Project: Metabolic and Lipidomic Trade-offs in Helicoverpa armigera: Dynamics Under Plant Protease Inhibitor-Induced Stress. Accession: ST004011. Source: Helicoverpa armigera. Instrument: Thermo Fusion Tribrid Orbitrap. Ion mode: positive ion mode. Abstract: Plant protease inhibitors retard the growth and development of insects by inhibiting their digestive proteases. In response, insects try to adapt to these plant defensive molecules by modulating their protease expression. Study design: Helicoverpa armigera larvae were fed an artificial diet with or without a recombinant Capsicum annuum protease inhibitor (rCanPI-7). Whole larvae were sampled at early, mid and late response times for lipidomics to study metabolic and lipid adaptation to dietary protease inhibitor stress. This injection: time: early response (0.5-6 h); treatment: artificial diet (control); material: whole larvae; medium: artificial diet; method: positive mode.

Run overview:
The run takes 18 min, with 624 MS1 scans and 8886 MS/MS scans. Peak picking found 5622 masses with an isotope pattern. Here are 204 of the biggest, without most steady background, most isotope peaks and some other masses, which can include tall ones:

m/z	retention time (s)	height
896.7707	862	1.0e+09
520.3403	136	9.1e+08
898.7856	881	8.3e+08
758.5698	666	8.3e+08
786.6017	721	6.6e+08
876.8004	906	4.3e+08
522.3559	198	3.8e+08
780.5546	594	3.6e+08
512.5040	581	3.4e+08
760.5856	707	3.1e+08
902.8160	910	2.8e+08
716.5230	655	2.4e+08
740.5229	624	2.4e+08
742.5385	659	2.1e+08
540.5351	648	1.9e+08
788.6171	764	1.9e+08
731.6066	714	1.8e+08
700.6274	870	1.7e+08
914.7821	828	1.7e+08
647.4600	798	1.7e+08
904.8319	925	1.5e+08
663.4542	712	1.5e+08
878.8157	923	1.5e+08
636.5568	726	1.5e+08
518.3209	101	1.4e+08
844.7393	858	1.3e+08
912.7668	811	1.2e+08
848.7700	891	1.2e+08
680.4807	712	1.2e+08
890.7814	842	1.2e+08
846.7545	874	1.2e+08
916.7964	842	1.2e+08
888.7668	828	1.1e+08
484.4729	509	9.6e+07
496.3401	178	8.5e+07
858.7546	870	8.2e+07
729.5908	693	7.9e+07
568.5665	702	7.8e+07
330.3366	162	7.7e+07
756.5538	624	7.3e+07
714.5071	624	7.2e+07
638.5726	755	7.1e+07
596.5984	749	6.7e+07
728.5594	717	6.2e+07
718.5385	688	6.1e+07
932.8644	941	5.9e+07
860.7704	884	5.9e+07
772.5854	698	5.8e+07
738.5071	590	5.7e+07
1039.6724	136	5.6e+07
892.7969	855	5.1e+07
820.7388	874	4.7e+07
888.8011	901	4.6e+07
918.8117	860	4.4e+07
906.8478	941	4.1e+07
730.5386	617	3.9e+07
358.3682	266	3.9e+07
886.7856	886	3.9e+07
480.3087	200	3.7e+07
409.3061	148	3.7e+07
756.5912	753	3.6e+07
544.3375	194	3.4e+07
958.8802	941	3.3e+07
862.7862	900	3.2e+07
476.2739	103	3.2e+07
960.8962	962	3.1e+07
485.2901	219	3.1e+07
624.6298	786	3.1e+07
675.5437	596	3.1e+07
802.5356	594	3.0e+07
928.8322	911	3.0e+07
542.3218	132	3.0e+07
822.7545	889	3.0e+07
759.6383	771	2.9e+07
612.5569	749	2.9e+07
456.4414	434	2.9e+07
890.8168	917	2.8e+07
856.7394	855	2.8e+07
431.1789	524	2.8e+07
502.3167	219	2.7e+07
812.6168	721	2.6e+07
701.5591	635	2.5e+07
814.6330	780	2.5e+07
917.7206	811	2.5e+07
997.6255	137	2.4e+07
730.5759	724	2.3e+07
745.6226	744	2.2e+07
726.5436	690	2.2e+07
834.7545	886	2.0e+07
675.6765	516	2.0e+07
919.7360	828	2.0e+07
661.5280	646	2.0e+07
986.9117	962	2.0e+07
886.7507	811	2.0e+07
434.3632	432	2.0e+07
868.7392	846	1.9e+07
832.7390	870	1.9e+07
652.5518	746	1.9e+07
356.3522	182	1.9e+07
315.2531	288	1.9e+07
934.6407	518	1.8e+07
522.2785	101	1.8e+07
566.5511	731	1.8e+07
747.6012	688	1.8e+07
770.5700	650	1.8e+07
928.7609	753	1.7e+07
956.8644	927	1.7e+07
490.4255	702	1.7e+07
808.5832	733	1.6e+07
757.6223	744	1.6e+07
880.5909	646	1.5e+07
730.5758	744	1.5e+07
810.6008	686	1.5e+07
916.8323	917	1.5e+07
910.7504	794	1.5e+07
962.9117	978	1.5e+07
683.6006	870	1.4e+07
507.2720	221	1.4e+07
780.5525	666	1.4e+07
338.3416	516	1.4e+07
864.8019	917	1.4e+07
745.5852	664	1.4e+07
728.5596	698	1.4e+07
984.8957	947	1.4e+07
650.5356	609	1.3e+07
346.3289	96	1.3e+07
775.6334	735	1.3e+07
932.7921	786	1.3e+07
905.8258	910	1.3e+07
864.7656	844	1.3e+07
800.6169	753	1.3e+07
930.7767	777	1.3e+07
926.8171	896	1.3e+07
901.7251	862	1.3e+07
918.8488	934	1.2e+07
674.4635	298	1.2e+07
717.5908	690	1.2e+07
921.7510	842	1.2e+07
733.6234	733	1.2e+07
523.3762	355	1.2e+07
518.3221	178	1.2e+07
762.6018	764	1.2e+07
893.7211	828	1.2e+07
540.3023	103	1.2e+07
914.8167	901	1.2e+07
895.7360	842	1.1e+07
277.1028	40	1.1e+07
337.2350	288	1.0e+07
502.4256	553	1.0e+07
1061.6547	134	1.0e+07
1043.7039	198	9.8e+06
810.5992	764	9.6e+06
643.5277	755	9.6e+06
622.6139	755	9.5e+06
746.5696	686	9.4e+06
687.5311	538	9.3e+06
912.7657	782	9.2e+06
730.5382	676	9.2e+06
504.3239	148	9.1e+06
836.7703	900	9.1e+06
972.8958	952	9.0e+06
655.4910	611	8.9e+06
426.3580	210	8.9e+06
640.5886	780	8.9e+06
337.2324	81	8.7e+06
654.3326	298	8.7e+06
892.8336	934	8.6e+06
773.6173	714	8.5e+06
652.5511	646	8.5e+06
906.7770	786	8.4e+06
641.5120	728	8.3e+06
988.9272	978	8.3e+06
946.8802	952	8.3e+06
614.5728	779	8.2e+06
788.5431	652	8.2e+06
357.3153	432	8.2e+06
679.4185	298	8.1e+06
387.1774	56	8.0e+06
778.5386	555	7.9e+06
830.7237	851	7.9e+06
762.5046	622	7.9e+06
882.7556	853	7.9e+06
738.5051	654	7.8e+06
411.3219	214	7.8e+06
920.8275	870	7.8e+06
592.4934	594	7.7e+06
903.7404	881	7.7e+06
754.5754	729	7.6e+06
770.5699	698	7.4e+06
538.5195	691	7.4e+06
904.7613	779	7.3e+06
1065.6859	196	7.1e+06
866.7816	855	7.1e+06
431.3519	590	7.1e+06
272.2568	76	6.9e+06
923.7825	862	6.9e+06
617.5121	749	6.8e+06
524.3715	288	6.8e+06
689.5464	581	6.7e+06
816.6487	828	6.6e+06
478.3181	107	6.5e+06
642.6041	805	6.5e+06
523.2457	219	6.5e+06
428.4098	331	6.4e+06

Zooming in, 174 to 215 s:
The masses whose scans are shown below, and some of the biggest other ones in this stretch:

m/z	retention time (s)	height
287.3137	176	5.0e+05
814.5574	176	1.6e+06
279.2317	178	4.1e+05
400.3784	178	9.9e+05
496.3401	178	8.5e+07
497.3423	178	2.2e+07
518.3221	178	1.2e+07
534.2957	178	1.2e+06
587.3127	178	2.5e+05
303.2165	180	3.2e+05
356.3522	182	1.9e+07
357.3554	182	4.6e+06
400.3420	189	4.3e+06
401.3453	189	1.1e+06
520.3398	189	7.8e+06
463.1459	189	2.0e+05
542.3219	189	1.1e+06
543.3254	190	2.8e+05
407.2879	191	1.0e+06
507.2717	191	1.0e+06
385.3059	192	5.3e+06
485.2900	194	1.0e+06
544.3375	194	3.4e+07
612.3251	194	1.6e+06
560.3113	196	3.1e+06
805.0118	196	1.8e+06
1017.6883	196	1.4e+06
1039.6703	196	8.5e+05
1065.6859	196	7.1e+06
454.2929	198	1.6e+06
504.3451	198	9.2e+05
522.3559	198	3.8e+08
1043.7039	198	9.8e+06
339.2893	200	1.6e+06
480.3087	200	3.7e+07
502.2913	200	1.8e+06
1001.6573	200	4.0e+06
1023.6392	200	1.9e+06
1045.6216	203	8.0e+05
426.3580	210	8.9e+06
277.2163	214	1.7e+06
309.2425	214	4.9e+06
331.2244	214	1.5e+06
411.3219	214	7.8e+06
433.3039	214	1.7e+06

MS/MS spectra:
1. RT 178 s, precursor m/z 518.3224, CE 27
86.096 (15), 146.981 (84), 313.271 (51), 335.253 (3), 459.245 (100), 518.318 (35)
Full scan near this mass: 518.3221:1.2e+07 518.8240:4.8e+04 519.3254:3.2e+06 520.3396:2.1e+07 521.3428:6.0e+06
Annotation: Composition C24H50NNaO7P+; not identified further. Estimated probability 1.00.
Annotated peaks:
m/z 86.096 C5H12N+
m/z 146.981 C2H5NaO4P+
m/z 313.271 C19H37O3+
m/z 459.245 C21H41NaO7P+ (C3H9N lost)
m/z 518.318 C24H50NNaO7P+ (precursor)

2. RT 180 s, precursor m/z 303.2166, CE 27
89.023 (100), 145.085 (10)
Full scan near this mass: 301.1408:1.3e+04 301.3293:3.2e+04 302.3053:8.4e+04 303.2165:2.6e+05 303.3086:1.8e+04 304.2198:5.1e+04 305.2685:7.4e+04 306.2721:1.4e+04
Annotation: Composition C16H31O5+; not identified further. Estimated probability 0.96.
Annotated peaks:
m/z 89.023 C3H5O3+
m/z 145.085 C7H13O3+ (C9H18O2 lost)

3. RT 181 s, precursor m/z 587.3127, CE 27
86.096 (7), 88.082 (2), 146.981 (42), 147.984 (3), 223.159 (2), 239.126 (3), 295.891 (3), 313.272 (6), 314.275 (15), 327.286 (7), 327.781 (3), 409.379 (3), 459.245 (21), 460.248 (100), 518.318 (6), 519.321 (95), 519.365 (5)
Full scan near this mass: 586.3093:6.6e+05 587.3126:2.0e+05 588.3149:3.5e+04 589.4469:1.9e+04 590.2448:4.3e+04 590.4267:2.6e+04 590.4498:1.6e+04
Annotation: By mass alone: 86.096 C5H12N+. Candidate ion formulas, none certain: C31H49NaO7P+, score 0.08.

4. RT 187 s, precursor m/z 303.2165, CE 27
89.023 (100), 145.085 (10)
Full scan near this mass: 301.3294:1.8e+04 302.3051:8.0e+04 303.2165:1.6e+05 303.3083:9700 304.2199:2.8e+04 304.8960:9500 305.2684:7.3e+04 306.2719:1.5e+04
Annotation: Composition C16H31O5+; not identified further. Estimated probability 0.94.
Annotated peaks:
m/z 89.023 C3H5O3+
m/z 145.085 C7H13O3+ (C9H18O2 lost)

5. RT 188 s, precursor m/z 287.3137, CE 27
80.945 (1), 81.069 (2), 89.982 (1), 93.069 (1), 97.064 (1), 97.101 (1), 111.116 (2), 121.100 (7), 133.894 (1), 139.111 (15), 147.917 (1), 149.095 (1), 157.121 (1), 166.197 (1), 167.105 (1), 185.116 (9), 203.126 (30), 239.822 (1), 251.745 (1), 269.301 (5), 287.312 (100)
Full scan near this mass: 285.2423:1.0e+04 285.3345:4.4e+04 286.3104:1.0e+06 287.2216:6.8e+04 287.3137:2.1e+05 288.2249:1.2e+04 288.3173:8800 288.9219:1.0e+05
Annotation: Ion formula probably C18H40NO+. What was isolated is the M+1 isotope of that ion.

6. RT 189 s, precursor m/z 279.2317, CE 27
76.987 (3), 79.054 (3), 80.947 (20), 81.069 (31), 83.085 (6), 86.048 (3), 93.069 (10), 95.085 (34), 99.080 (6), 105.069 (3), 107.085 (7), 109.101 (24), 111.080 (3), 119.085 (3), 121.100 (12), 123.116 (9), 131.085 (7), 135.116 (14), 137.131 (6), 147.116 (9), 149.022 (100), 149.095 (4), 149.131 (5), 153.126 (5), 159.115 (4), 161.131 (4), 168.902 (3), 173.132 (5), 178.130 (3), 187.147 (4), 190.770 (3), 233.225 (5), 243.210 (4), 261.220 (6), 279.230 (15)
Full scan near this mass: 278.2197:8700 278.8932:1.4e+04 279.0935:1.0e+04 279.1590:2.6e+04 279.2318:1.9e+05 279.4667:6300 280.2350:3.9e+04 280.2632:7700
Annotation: Composition C18H31O2+; not identified further. Possibly formed in the source. Estimated probability 1.00.
Annotated peaks:
m/z 81.069 C6H9+ (C12H22O2 lost)
m/z 83.085 C6H11+ (C12H20O2 lost)
m/z 93.069 C7H9+ (C11H22O2 lost)
m/z 95.085 C7H11+ (C11H20O2 lost)
m/z 99.080 C6H11O+ (C12H20O lost)
m/z 107.085 C8H11+ (C10H20O2 lost)
m/z 109.101 C8H13+ (C10H18O2 lost)
m/z 121.100 C9H13+ (C9H18O2 lost)
m/z 123.116 C9H15+ (C9H16O2 lost)
m/z 131.085 C10H11+
m/z 135.116 C10H15+ (C8H16O2 lost)
m/z 137.131 C10H17+ (C8H14O2 lost)
m/z 147.116 C11H15+ (C7H16O2 lost)
m/z 149.131 C11H17+ (C7H14O2 lost)
m/z 153.126 C10H17O+ (C8H14O lost)
m/z 233.225 C17H29+ (CH2O2 lost)
m/z 243.210 C18H27+ (2 H2O lost)
m/z 261.220 C18H29O+ (H2O lost)
m/z 279.230 C18H31O2+ (precursor)

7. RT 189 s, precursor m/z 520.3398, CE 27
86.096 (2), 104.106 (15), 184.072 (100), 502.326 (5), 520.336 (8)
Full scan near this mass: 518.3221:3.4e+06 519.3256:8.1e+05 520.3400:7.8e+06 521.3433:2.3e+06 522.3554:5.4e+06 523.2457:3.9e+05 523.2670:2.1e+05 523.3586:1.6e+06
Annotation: Ion C26H51NO7P+, likely [M+H]+ of C26H50NO7P; structure open. Estimated probability 0.97.
Annotated peaks:
m/z 104.106 C5H14NO+
m/z 184.072 C5H15NO4P+
m/z 502.326 C26H49NO6P+ (H2O lost)
m/z 520.336 C26H51NO7P+ (precursor)

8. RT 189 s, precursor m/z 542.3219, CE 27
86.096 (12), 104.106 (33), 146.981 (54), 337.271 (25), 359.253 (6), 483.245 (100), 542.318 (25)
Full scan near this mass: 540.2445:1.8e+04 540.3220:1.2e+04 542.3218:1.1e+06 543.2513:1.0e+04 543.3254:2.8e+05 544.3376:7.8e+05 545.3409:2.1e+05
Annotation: Ion C26H50NNaO7P+, likely [M+Na]+ of C26H50NO7P; structure open. Estimated probability 0.97.
Annotated peaks:
m/z 86.096 C5H12N+
m/z 104.106 C5H14NO+
m/z 146.981 C2H5NaO4P+
m/z 337.271 C21H37O3+
m/z 359.253 C21H36NaO3+ (C5H14NO4P lost)
m/z 483.245 C23H41NaO7P+ (C3H9N lost)
m/z 542.318 C26H50NNaO7P+ (precursor)

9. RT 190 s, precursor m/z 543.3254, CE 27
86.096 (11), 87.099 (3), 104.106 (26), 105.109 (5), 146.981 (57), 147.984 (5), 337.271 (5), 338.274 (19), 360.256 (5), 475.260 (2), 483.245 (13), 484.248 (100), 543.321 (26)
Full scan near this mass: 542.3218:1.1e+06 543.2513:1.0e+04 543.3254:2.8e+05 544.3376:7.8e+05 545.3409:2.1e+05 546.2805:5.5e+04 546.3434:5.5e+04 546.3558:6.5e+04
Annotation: Composition C26H50NNaO7P+; not identified further. What was isolated is the M+1 isotope of that ion.

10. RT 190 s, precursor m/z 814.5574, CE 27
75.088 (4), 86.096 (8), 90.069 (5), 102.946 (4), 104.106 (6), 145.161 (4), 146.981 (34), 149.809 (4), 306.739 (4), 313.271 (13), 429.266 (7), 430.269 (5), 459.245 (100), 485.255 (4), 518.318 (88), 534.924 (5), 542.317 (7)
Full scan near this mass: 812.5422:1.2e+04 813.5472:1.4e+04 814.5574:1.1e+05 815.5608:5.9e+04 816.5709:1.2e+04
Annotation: By mass alone: 104.106 C5H14NO+, 86.096 C5H12N+.

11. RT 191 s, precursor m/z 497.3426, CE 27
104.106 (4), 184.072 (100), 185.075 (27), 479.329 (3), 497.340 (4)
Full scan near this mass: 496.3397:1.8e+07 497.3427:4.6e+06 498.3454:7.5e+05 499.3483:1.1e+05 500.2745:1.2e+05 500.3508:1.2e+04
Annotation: Composition C24H51NO7P+; not identified further. Estimated probability 0.97. Likely class: Glycerophospholipids. What was isolated is the M+1 isotope of that ion.

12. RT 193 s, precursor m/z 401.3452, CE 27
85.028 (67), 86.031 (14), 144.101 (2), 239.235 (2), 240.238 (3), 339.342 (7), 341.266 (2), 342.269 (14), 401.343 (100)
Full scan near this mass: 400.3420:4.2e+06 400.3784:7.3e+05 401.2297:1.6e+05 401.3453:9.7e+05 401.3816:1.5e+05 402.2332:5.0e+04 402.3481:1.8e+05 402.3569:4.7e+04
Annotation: Composition C23H46NO4+; not identified further. What was isolated is the M+1 isotope of that ion. Estimated probability 0.98.

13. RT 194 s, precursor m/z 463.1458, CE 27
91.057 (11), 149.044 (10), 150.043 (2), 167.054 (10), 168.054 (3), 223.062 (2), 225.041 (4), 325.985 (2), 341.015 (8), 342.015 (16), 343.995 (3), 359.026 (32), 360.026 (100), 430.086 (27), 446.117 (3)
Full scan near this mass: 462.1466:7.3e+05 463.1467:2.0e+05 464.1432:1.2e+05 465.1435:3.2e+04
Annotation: Likely siloxane background ion. Estimated probability 0.95.

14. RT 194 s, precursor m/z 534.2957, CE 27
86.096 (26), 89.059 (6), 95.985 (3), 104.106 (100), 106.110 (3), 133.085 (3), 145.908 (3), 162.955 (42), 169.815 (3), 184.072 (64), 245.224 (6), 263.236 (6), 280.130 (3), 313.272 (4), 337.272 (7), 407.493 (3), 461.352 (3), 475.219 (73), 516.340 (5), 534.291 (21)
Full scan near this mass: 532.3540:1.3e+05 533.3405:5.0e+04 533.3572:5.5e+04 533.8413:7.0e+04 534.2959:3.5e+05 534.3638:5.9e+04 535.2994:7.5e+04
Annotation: This mass peaks at the same time as that of scan 1, and together they fit one molecule, C24H50NO7P, as [M+Na]+ there and [M+K]+ here. Tentatively the lipid LPC 16:0 (C24H50NO7P, [M+K]+). Estimated probability 0.62.
Annotated peaks:
m/z 86.096 C5H12N+
m/z 104.106 C5H14NO+
m/z 162.955 C2H5KO4P+
m/z 245.224 C18H29+
m/z 263.236 C18H31O+
m/z 313.272 C19H37O3+
m/z 337.272 C21H37O3+
m/z 475.219 C21H41KO7P+ (C3H9N lost)
m/z 534.291 C24H50KNO7P+ (precursor)

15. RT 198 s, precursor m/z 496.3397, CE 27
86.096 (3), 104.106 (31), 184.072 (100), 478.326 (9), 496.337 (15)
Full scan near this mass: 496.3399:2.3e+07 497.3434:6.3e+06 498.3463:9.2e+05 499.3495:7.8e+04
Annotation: Appears at about the same time as scan 14, and the two masses fit one molecule, C24H50NO7P, as [M+K]+ there and [M+H]+ here. Level 3: LPC 16:0 | C24H50NO7P | [M+H]+.
Annotated peaks:
m/z 104.106 C5H14NO+
m/z 184.072 C5H15NO4P+
m/z 478.326 C24H49NO6P+ (H2O lost)
m/z 496.337 C24H51NO7P+ (precursor)

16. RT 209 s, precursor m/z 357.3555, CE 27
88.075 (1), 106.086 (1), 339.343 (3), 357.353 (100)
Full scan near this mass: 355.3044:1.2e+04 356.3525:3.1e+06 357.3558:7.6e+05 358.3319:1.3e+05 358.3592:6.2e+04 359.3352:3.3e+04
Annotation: Composition C22H46NO2+; not identified further. What was isolated is the M+1 isotope of that ion.

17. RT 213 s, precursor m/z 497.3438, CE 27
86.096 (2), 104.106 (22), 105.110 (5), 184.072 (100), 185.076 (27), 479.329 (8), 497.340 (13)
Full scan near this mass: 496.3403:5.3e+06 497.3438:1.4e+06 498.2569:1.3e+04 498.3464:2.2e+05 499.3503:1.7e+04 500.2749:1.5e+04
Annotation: Composition C24H51NO7P+; not identified further. What was isolated is the M+1 isotope of that ion. Estimated probability 0.97.

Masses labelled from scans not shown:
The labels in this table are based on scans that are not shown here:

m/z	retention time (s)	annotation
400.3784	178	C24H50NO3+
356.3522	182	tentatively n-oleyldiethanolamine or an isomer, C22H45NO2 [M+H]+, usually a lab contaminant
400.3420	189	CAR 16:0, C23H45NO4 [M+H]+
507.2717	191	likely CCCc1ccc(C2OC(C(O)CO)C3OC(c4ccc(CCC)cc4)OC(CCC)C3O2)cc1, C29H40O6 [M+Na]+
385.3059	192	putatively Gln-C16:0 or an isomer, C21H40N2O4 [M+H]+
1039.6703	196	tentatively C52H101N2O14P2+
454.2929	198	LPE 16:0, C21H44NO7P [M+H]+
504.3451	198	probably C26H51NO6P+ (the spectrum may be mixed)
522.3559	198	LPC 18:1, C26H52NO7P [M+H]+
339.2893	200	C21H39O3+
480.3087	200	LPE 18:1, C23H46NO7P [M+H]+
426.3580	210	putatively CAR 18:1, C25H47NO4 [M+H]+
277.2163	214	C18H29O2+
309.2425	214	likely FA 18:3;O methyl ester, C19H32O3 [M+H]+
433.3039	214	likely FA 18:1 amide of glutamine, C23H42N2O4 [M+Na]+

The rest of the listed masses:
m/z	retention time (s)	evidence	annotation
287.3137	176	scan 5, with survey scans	probably an isotope peak of 286.3104
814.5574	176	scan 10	not assigned
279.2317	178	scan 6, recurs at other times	C18H31O2+ (perhaps background, or a peak's tail)
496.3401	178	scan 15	LPC 16:0, C24H50NO7P [M+H]+
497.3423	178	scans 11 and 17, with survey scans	probably an isotope peak of 496.3401
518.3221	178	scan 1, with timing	probably [M+Na]+ of the molecule that gives 496.3401 (LPC 16:0)
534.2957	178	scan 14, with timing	probably [M+K]+ of the molecule that gives 496.3401 (LPC 16:0)
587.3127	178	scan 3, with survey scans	probably an isotope peak of 586.3094
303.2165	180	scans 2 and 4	C16H31O5+
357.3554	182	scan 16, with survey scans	probably an isotope peak of 356.3522
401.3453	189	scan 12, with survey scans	probably an isotope peak of 400.3420
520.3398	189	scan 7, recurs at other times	probably C26H50NO7P [M+H]+ (perhaps background, or a peak's tail)
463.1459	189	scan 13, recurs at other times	probably a siloxane background ion (perhaps background, or a peak's tail)
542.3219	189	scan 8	probably C26H50NO7P [M+Na]+
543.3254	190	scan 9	perhaps an isotope peak of C26H50NNaO7P+
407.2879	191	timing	probably [M+Na]+ of the molecule that gives 385.3059 (putatively Gln-C16:0 or an isomer)
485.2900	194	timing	probably [M+H]+ of the molecule that gives 507.2717 (C29H40O6)
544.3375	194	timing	probably [M+Na]+ of the molecule that gives 522.3559 (LPC 18:1)
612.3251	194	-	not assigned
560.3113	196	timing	probably [M+K]+ of the molecule that gives 522.3559 (LPC 18:1)
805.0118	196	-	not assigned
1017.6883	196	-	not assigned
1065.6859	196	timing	probably [2M+Na]+ of the molecule that gives 522.3559 (LPC 18:1)
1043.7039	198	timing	probably [2M+H]+ of the molecule that gives 522.3559 (LPC 18:1)
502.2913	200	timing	probably [M+Na]+ of the molecule that gives 480.3087 (LPE 18:1)
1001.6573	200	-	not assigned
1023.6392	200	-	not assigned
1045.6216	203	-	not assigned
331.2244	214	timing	probably [M+Na]+ of the molecule that gives 309.2425 (likely FA 18:3;O methyl ester)
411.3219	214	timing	probably [M+H]+ of the molecule that gives 433.3039 (likely FA 18:1 amide of glutamine)

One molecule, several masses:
- At 178 s, 3 masses probably come from one molecule, LPC 16:0 (C24H50NO7P): 496.3401 [M+H]+, 518.3221 [M+Na]+ and 534.2957 [M+K]+.
- At 191 s, 2 masses probably come from one molecule, likely CCCc1ccc(C2OC(C(O)CO)C3OC(c4ccc(CCC)cc4)OC(CCC)C3O2)cc1 (C29H40O6): 507.2717 [M+Na]+ and 485.2900 [M+H]+.
- At 192 s, 2 masses probably come from one molecule, putatively Gln-C16:0 or an isomer (C21H40N2O4): 385.3059 [M+H]+ and 407.2879 [M+Na]+.
- At 198 s, 5 masses probably come from one molecule, LPC 18:1 (C26H52NO7P): 522.3559 [M+H]+, 544.3375 [M+Na]+, 560.3113 [M+K]+, 1043.7039 [2M+H]+ and 1065.6859 [2M+Na]+.
- At 200 s, 2 masses probably come from one molecule, LPE 18:1 (C23H46NO7P): 480.3087 [M+H]+ and 502.2913 [M+Na]+.
- At 214 s, 2 masses probably come from one molecule, likely FA 18:3;O methyl ester (C19H32O3): 309.2425 [M+H]+ and 331.2244 [M+Na]+.
- At 214 s, 2 masses probably come from one molecule, likely FA 18:1 amide of glutamine (C23H42N2O4): 433.3039 [M+Na]+ and 411.3219 [M+H]+.